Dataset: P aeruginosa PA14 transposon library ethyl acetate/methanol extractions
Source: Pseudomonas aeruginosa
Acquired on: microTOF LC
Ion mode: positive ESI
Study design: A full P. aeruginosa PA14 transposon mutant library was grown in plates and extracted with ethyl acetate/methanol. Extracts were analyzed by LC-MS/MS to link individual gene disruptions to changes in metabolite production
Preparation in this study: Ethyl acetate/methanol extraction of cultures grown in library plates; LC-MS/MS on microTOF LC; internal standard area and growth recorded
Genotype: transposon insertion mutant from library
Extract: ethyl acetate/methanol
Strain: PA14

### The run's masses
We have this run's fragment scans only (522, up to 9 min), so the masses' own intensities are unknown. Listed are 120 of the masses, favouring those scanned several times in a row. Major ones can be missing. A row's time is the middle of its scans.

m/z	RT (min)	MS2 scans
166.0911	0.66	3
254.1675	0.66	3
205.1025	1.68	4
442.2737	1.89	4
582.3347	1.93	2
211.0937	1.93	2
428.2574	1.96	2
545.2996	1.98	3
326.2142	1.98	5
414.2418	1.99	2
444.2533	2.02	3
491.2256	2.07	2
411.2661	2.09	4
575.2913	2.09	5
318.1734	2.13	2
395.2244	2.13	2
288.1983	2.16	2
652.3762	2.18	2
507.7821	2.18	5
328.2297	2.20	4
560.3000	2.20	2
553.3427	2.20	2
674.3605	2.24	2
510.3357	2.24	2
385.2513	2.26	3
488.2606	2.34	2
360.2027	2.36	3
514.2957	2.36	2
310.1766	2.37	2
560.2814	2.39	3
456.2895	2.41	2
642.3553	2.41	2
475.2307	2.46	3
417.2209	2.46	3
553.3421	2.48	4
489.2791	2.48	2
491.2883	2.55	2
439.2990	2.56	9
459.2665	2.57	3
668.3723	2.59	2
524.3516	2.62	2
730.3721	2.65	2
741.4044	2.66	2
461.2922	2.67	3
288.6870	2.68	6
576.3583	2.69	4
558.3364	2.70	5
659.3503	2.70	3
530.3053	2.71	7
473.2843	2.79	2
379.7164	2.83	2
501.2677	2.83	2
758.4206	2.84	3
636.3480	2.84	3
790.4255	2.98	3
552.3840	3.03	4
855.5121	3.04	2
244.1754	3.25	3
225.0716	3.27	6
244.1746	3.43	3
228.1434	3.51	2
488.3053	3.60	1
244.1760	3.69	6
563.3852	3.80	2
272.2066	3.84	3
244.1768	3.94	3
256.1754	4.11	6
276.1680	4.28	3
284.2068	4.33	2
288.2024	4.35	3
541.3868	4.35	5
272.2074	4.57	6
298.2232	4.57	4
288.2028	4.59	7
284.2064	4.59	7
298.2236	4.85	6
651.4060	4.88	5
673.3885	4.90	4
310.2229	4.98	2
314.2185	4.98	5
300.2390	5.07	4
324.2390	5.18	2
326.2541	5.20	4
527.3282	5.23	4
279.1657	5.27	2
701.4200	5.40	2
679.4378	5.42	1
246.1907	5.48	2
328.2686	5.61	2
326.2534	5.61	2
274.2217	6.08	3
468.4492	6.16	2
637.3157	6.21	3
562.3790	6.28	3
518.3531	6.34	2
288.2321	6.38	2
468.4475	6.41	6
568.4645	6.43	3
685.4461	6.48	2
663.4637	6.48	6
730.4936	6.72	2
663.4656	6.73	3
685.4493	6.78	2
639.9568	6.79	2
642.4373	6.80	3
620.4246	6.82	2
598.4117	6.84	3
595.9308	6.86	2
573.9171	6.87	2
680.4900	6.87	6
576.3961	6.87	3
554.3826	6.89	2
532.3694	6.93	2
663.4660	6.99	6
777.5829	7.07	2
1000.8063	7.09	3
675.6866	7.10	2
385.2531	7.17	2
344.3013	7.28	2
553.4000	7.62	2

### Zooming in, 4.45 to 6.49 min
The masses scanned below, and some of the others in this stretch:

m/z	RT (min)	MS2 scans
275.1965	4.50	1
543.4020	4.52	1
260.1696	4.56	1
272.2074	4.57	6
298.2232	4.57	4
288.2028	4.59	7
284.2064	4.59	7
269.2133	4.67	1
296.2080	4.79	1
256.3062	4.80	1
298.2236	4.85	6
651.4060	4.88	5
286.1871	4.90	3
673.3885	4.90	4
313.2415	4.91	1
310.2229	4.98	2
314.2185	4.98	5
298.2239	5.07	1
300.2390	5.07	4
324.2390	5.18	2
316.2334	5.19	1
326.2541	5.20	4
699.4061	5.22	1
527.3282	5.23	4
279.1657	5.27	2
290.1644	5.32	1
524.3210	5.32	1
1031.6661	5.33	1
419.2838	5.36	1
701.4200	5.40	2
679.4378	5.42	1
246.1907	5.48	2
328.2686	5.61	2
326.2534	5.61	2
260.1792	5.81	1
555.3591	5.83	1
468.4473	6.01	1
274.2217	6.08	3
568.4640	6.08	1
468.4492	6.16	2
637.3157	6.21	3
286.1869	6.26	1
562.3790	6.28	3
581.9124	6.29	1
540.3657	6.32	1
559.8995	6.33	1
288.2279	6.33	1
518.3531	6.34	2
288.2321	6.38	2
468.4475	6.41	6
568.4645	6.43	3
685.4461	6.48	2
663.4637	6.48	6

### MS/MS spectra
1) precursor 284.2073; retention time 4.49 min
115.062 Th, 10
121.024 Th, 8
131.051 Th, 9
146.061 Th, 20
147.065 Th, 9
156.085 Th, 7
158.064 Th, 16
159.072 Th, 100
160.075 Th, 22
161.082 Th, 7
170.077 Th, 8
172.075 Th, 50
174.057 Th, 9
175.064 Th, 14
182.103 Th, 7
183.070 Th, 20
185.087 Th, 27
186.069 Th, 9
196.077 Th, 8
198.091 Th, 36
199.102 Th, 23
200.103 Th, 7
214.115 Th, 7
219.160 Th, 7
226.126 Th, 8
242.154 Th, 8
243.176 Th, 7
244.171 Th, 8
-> Likely calcium adduct ion: CaC15H32O2+. A better scan would help confirm this.

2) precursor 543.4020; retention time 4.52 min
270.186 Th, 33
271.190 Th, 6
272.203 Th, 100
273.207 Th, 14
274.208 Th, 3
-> Best ion formula, uncertain: C36H51N2O2+.
Peak assignments: 270.186 C18H24NO+; 272.203 C18H26NO+

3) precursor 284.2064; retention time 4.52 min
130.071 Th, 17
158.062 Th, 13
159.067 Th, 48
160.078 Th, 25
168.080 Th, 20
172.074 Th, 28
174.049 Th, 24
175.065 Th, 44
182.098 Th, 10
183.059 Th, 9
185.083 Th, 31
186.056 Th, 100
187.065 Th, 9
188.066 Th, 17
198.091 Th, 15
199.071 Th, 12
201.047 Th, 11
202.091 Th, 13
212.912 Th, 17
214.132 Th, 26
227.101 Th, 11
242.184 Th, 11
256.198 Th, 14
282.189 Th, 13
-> Likely calcium adduct ion: CaC15H32O2+. A better scan would help confirm this.

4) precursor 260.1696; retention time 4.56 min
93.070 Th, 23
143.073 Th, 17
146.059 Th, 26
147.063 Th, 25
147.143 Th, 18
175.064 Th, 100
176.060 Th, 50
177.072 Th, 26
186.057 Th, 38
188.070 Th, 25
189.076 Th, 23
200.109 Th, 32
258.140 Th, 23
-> Likely calcium adduct ion: CaC15H26N+. A better scan would help confirm this.

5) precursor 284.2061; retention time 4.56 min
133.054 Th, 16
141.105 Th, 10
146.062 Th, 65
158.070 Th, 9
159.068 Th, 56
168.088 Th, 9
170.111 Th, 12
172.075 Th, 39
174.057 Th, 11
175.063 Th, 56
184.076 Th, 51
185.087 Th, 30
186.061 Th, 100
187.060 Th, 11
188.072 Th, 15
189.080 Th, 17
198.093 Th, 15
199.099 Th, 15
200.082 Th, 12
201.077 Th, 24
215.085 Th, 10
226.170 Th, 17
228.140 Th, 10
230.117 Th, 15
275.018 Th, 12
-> Likely calcium adduct ion: CaC15H32O2+. A better scan would help confirm this.

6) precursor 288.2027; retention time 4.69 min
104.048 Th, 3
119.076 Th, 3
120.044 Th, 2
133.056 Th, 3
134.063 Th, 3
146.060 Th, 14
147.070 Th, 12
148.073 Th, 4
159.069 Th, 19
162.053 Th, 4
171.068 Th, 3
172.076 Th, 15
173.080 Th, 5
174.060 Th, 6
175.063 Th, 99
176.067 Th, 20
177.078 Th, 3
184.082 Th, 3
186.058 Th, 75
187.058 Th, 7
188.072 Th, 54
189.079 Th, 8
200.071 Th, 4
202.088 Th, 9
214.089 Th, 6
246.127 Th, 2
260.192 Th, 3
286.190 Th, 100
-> Likely magnesium adduct ion: MgC14H29N2ONa+.

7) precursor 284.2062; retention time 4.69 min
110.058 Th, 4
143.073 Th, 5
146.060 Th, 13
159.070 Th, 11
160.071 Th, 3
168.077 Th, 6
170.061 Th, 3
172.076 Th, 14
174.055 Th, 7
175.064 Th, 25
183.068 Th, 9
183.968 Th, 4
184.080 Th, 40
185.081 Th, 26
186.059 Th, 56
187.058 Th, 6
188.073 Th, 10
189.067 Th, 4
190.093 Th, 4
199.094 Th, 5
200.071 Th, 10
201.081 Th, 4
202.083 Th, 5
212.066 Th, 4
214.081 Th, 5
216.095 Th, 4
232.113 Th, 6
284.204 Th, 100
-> Likely calcium adduct ion: CaC13H30N3O+.

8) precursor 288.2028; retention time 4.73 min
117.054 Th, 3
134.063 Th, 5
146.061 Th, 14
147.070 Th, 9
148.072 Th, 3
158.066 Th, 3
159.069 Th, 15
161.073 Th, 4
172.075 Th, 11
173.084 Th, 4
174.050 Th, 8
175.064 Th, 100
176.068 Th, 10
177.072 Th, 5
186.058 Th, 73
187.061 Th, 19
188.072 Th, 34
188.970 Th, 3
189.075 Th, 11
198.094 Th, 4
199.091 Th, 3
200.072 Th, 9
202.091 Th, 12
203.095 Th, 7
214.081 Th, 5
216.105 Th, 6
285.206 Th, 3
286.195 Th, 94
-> Likely magnesium adduct ion: MgC14H29N2ONa+.

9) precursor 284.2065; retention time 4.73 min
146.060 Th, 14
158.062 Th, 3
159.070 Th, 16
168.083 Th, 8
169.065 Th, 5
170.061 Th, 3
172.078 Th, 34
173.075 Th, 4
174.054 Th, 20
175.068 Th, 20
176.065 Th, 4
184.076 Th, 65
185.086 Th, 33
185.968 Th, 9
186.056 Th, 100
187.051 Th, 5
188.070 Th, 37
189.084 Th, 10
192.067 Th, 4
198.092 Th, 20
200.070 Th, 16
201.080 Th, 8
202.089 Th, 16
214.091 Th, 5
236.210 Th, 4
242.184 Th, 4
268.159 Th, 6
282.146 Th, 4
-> Likely calcium adduct ion: CaC13H30N3O+.

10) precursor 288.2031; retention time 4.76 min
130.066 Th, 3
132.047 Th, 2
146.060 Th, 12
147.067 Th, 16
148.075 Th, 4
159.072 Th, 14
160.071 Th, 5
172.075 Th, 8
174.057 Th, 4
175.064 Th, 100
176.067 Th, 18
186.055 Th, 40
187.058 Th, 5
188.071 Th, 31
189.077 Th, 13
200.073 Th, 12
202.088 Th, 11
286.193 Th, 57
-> Likely magnesium adduct ion: MgC14H29N2ONa+.

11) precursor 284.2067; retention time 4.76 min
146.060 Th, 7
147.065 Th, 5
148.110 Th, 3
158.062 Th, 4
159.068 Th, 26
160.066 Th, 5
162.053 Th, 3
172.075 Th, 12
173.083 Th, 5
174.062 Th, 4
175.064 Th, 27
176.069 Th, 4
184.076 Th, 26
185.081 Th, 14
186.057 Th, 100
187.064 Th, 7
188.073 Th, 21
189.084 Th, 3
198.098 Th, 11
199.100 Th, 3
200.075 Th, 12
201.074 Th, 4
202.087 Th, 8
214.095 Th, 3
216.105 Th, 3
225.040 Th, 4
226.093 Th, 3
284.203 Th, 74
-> Likely calcium adduct ion: CaC15H32O2+. A better scan would help confirm this.

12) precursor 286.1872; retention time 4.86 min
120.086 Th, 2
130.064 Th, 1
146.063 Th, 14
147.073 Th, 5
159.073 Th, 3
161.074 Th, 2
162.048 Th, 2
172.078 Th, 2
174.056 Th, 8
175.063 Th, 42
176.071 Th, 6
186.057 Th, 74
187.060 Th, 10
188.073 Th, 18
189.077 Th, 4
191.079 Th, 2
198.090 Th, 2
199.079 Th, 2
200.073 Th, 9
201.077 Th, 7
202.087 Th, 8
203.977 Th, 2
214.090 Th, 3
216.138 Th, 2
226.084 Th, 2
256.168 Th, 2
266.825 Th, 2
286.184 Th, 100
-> Likely calcium adduct ion: CaC17H28N+.

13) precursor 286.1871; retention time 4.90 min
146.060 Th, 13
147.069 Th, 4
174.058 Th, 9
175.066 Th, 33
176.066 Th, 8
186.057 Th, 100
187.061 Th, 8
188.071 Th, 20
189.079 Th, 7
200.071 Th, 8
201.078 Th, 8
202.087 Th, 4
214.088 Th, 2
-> Likely calcium adduct ion: CaC17H28N+.

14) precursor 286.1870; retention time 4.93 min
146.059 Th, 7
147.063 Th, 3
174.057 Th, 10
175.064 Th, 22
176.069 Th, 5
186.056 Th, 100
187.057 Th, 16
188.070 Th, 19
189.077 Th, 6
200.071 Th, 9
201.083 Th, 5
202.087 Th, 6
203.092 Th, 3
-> Likely calcium adduct ion: CaC17H28N+.

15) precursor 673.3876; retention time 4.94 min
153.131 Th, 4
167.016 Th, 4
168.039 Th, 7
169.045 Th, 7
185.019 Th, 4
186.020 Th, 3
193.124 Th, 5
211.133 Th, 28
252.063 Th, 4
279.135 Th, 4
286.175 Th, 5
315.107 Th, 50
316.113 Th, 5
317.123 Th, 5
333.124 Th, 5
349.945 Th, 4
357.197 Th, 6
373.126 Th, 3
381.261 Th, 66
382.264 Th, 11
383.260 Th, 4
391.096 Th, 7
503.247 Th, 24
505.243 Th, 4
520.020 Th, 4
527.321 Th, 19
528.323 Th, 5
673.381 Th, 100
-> Tentatively Rha-Rha-C10-C10, CCCCCCCC(CC(=O)O)OC(=O)CC(CCCCCCC)OC1OC(C)C(O)C(O)C1OC1OC(C)C(O)C(O)C1O or a related isomer (C32H58O13, [M+Na]+). Likely class: Fatty Acyls.
Peak assignments: 193.124 C12H17O2+; 211.133 C12H19O3+; 383.260 C18H39O8+; 673.381 precursor

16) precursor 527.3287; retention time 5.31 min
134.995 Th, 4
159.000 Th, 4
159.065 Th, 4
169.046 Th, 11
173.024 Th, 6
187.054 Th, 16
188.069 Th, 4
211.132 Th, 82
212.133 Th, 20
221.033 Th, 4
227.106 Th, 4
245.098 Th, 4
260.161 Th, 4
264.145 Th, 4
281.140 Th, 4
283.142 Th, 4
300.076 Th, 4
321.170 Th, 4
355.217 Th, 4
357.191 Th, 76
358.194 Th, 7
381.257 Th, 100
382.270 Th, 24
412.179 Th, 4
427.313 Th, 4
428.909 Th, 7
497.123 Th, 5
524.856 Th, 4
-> Likely Rha-C10-C10, CCCCCCCC(CC(=O)O)OC(=O)CC(CCCCCCC)OC1OC(C)C(O)C(O)C1O or a close isomer (C26H48O9, [M+Na]+). Likely class: Fatty Acyls.
Peak assignments: 159.065 C7H11O4+; 169.046 C6H10NaO4+; 283.142 C11H23O8+; 381.257 C20H38NaO5+

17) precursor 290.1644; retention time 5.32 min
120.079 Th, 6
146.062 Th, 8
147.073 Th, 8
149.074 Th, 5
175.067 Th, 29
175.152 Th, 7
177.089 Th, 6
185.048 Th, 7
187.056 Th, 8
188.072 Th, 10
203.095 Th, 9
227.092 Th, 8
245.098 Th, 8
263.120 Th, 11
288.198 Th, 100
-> Best ion formula, uncertain: C14H20N5O2+. Some main peaks are unassigned, so the spectrum may be mixed.

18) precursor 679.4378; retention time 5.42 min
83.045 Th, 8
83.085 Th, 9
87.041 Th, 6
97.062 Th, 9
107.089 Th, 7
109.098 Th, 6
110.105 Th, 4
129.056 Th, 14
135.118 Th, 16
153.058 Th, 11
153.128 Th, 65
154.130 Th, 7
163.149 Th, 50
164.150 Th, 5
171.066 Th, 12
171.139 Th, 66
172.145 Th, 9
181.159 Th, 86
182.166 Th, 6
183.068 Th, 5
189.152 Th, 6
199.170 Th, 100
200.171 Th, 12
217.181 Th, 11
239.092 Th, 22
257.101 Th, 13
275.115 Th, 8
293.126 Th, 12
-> Tentatively CCCCCCCCCC(CC(=O)O)OC(=O)CC(CCCCCCC)OC1OC(C)C(O)C(O)C1OC1OC(C)C(O)C(O)C1O or a related isomer (C34H62O13, [M+H]+). Likely class: Fatty Acyls.
Peak assignments: 83.085 C6H11+; 129.056 C6H9O3+; 135.118 C10H15+; 153.128 C10H17O+; 163.149 C12H19+; 171.066 C8H11O4+; 171.139 C10H19O2+; 181.159 C12H21O+; 199.170 C12H23O2+; 217.181 C12H25O3+; 239.092 C12H15O5+; 257.101 C12H17O6+; 275.115 C12H19O7+; 293.126 C12H21O8+
Structure candidates for C34H62O13 [M+H]+, most likely first: CCCCCCCCCC(CC(=O)O)OC(=O)CC(CCCCCCC)OC1OC(C)C(O)C(O)C1OC1OC(C)C(O)C(O)C1O: 0.16; CCCCCCCCCC(CC(=O)OC(CCCCCCC)CC(=O)O)OC1OC(C)C(O)C(O)C1OC1OC(C)C(O)C(O)C1O: 0.14; CCCCCCCCCC(CC(=O)O)OC(=O)CC(CCCCCCC)OC1OC(C)C(O)C(OC2OC(C)C(O)C(O)C2O)C1O: 0.04; other: 0.66

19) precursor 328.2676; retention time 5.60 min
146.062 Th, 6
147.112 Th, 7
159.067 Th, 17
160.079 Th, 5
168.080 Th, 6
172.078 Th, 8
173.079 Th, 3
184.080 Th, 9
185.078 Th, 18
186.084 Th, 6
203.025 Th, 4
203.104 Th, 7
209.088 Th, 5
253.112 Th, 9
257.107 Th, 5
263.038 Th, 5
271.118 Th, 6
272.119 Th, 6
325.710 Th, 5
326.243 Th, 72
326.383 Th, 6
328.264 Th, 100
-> Best ion formula, uncertain: C22H34NO+. A better scan would help confirm this.

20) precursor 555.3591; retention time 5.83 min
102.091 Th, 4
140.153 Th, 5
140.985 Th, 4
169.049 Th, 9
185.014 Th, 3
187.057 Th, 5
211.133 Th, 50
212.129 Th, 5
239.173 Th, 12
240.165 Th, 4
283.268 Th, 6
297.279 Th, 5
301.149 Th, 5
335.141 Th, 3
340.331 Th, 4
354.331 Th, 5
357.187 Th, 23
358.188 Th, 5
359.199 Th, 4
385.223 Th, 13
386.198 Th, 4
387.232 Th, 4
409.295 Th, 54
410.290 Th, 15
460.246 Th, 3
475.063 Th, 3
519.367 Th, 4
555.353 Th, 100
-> Tentatively CCCCCCCCCC(CC(=O)O)OC(=O)CC(CCCCCCC)OC1OC(C)C(O)C(O)C1O or a related isomer (C28H52O9, [M+Na]+). Likely class: Fatty Acyls.
Peak assignments: 169.049 C8H9O4+; 187.057 C6H12NaO5+; 297.279 C19H37O2+; 301.149 C11H25O9+; 387.232 C18H36NaO7+; 555.353 precursor
Structure candidates for C28H52O9 [M+Na]+, most likely first: CCCCCCCCCC(CC(=O)O)OC(=O)CC(CCCCCCC)OC1OC(C)C(O)C(O)C1O: 0.41; CCCCCCCCCC(CC(=O)OC(CCCCCCC)CC(=O)O)OC1OC(C)C(O)C(O)C1O: 0.14; other: 0.45

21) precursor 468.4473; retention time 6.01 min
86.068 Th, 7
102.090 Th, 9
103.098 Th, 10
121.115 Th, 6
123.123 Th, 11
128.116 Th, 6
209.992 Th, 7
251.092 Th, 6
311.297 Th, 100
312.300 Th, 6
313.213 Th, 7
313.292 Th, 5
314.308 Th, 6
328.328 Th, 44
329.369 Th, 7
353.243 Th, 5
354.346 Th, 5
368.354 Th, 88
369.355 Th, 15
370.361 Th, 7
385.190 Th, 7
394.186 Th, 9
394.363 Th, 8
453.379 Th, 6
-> Best ion formula, uncertain: C29H58NO3+. A better scan would help confirm this.
Peak assignments: 102.090 C5H12NO+; 311.297 C20H39O2+; 314.308 C19H40NO2+; 368.354 C23H46NO2+
Structure candidates for C29H57NO3 [M+H]+, most likely first: CCCCCCCCCCCCCCCCCC(=O)OCCN1C(C)(C)CC(O)CC1(C)C: 0.39; other: 0.61

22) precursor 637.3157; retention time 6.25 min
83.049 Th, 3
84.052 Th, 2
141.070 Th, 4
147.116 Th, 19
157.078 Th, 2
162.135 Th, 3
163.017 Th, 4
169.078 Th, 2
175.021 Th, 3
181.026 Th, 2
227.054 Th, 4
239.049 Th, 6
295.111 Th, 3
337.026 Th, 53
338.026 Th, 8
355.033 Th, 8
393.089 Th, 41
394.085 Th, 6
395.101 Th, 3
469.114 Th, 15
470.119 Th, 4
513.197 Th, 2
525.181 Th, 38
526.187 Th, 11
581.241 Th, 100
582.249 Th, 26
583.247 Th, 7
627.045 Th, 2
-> Best ion formula, uncertain: C33H51O8P2+.
Peak assignments: 141.070 C11H9+; 147.116 C11H15+; 393.089 C15H23O8P2+; 469.114 C21H27O8P2+; 525.181 C25H35O8P2+; 581.241 C29H43O8P2+ (loss of C4H8)
Structure candidates for C33H50O8P2 [M+H]+, most likely first: CC(C)(C)c1ccc(OP2(=O)OCC3(CO2)COP(=O)(Oc2ccc(C(C)(C)C)cc2C(C)(C)C)OC3)c(C(C)(C)C)c1: 0.47; other: 0.53

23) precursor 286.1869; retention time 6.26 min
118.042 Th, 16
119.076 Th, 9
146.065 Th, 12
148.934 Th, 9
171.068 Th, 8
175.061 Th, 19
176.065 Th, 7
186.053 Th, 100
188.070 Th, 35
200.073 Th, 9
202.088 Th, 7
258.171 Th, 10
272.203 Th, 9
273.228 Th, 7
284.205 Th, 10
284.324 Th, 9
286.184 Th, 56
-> Likely calcium adduct ion: CaC17H28N+. A better scan would help confirm this.

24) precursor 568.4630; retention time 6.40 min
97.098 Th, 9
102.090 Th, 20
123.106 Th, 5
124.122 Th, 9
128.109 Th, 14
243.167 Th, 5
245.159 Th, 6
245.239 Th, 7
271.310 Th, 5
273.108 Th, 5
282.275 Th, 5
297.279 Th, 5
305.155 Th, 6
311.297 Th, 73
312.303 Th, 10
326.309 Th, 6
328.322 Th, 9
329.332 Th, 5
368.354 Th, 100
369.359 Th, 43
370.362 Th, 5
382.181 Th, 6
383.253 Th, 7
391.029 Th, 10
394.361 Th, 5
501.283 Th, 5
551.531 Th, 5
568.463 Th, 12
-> C33H62NO6+; most likely C33H61NO6 as [M+H]+. No structure assigned.
Peak assignments: 102.090 C5H12NO+; 297.279 C19H37O2+; 311.297 C20H39O2+; 326.309 C20H40NO2+; 328.322 C20H42NO2+; 368.354 C23H46NO2+; 568.463 precursor
Structure candidates for C33H61NO6 [M+H]+, most likely first: CCCCCCCCCCCCCCCCCC(=O)OCCN1C(C)(C)CC(OC(=O)CCC(=O)O)CC1(C)C (in silico): 0.22; other: 0.78

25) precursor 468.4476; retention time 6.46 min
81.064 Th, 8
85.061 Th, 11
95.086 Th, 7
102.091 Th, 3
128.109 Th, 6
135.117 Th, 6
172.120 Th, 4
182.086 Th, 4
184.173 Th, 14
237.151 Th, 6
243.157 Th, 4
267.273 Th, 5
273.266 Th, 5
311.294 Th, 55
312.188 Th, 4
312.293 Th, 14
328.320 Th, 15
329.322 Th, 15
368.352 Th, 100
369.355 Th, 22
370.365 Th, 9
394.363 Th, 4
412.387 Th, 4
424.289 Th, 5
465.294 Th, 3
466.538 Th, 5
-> Tentatively CCCCCCCCCCCCCCCCCC(=O)OCCN1C(C)(C)CC(O)CC1(C)C or a related isomer (C29H57NO3, [M+H]+). A better scan would help confirm this.
Peak assignments: 95.086 C7H11+; 135.117 C10H15+; 311.294 C20H39O2+; 312.293 C19H38NO2+; 328.320 C20H42NO2+; 368.352 C23H46NO2+; 370.365 C23H48NO2+ (loss of C6H10O); 394.363 C25H48NO2+ (loss of C4H10O)

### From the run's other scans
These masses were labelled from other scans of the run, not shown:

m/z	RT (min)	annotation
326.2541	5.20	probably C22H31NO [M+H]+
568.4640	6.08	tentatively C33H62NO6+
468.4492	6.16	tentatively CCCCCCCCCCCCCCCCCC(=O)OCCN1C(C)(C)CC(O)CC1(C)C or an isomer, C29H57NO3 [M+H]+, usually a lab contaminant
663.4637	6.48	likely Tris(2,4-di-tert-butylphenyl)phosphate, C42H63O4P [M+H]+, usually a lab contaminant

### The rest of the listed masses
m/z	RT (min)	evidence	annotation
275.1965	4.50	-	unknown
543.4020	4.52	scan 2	tentatively C36H51N2O2+
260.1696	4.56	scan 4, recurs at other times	probably a calcium adduct ion (perhaps background, or a peak's tail)
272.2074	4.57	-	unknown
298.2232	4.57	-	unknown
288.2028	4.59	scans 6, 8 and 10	probably a magnesium adduct ion
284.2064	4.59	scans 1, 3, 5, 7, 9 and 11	probably a calcium adduct ion
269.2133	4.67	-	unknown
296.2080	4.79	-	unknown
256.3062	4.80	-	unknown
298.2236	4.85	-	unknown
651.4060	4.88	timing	probably [M+H]+ of the molecule that gives 673.3885 (tentatively Rha-Rha-C10-C10 or an isomer)
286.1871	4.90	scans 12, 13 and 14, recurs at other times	probably a calcium adduct ion (perhaps background, or a peak's tail)
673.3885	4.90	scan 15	tentatively Rha-Rha-C10-C10 or an isomer, C32H58O13 [M+Na]+
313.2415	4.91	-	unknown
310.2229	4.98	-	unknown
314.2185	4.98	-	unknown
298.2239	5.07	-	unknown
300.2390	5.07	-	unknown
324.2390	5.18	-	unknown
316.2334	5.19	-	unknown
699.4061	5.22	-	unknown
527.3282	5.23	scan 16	likely Rha-C10-C10 or an isomer, C26H48O9 [M+Na]+
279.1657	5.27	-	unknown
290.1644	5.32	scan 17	tentatively C14H20N5O2+ (the spectrum may be mixed)
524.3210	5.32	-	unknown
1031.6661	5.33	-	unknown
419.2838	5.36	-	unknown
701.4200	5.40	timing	probably [M+Na]+ of the molecule that gives 679.4378 (C34H62O13)
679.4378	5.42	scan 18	tentatively CCCCCCCCCC(CC(=O)O)OC(=O)CC(CCCCCCC)OC1OC(C)C(O)C(O)C1OC1OC(C)C(O)C(O)C1O or an isomer, C34H62O13 [M+H]+
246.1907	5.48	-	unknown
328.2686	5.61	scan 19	tentatively C22H34NO+
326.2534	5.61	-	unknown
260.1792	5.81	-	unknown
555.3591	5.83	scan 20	tentatively CCCCCCCCCC(CC(=O)O)OC(=O)CC(CCCCCCC)OC1OC(C)C(O)C(O)C1O or an isomer, C28H52O9 [M+Na]+
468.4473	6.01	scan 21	tentatively C29H58NO3+
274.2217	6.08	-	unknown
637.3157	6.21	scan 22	tentatively C33H51O8P2+
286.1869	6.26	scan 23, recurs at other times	probably a calcium adduct ion (perhaps background, or a peak's tail)
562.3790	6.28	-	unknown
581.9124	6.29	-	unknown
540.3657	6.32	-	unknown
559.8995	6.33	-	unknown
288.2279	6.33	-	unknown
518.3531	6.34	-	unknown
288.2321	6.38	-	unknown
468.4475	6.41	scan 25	tentatively CCCCCCCCCCCCCCCCCC(=O)OCCN1C(C)(C)CC(O)CC1(C)C or an isomer, C29H57NO3 [M+H]+, usually a lab contaminant
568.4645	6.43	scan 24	probably C33H61NO6 [M+H]+
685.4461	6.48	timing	probably [M+Na]+ of the molecule that gives 663.4637 (likely Tris(2,4-di-tert-butylphenyl)phosphate), usually a lab contaminant

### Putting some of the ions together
- At 4.90 min, 2 masses probably come from one molecule, tentatively Rha-Rha-C10-C10 or an isomer (C32H58O13): 673.3885 [M+Na]+ and 651.4060 [M+H]+.
- At 5.42 min, 2 masses probably come from one molecule, tentatively CCCCCCCCCC(CC(=O)O)OC(=O)CC(CCCCCCC)OC1OC(C)C(O)C(O)C1OC1OC(C)C(O)C(O)C1O or an isomer (C34H62O13): 679.4378 [M+H]+ and 701.4200 [M+Na]+.
- At 6.48 min, 2 masses probably come from one molecule, likely Tris(2,4-di-tert-butylphenyl)phosphate (C42H63O4P), usually a lab contaminant: 663.4637 [M+H]+ and 685.4461 [M+Na]+.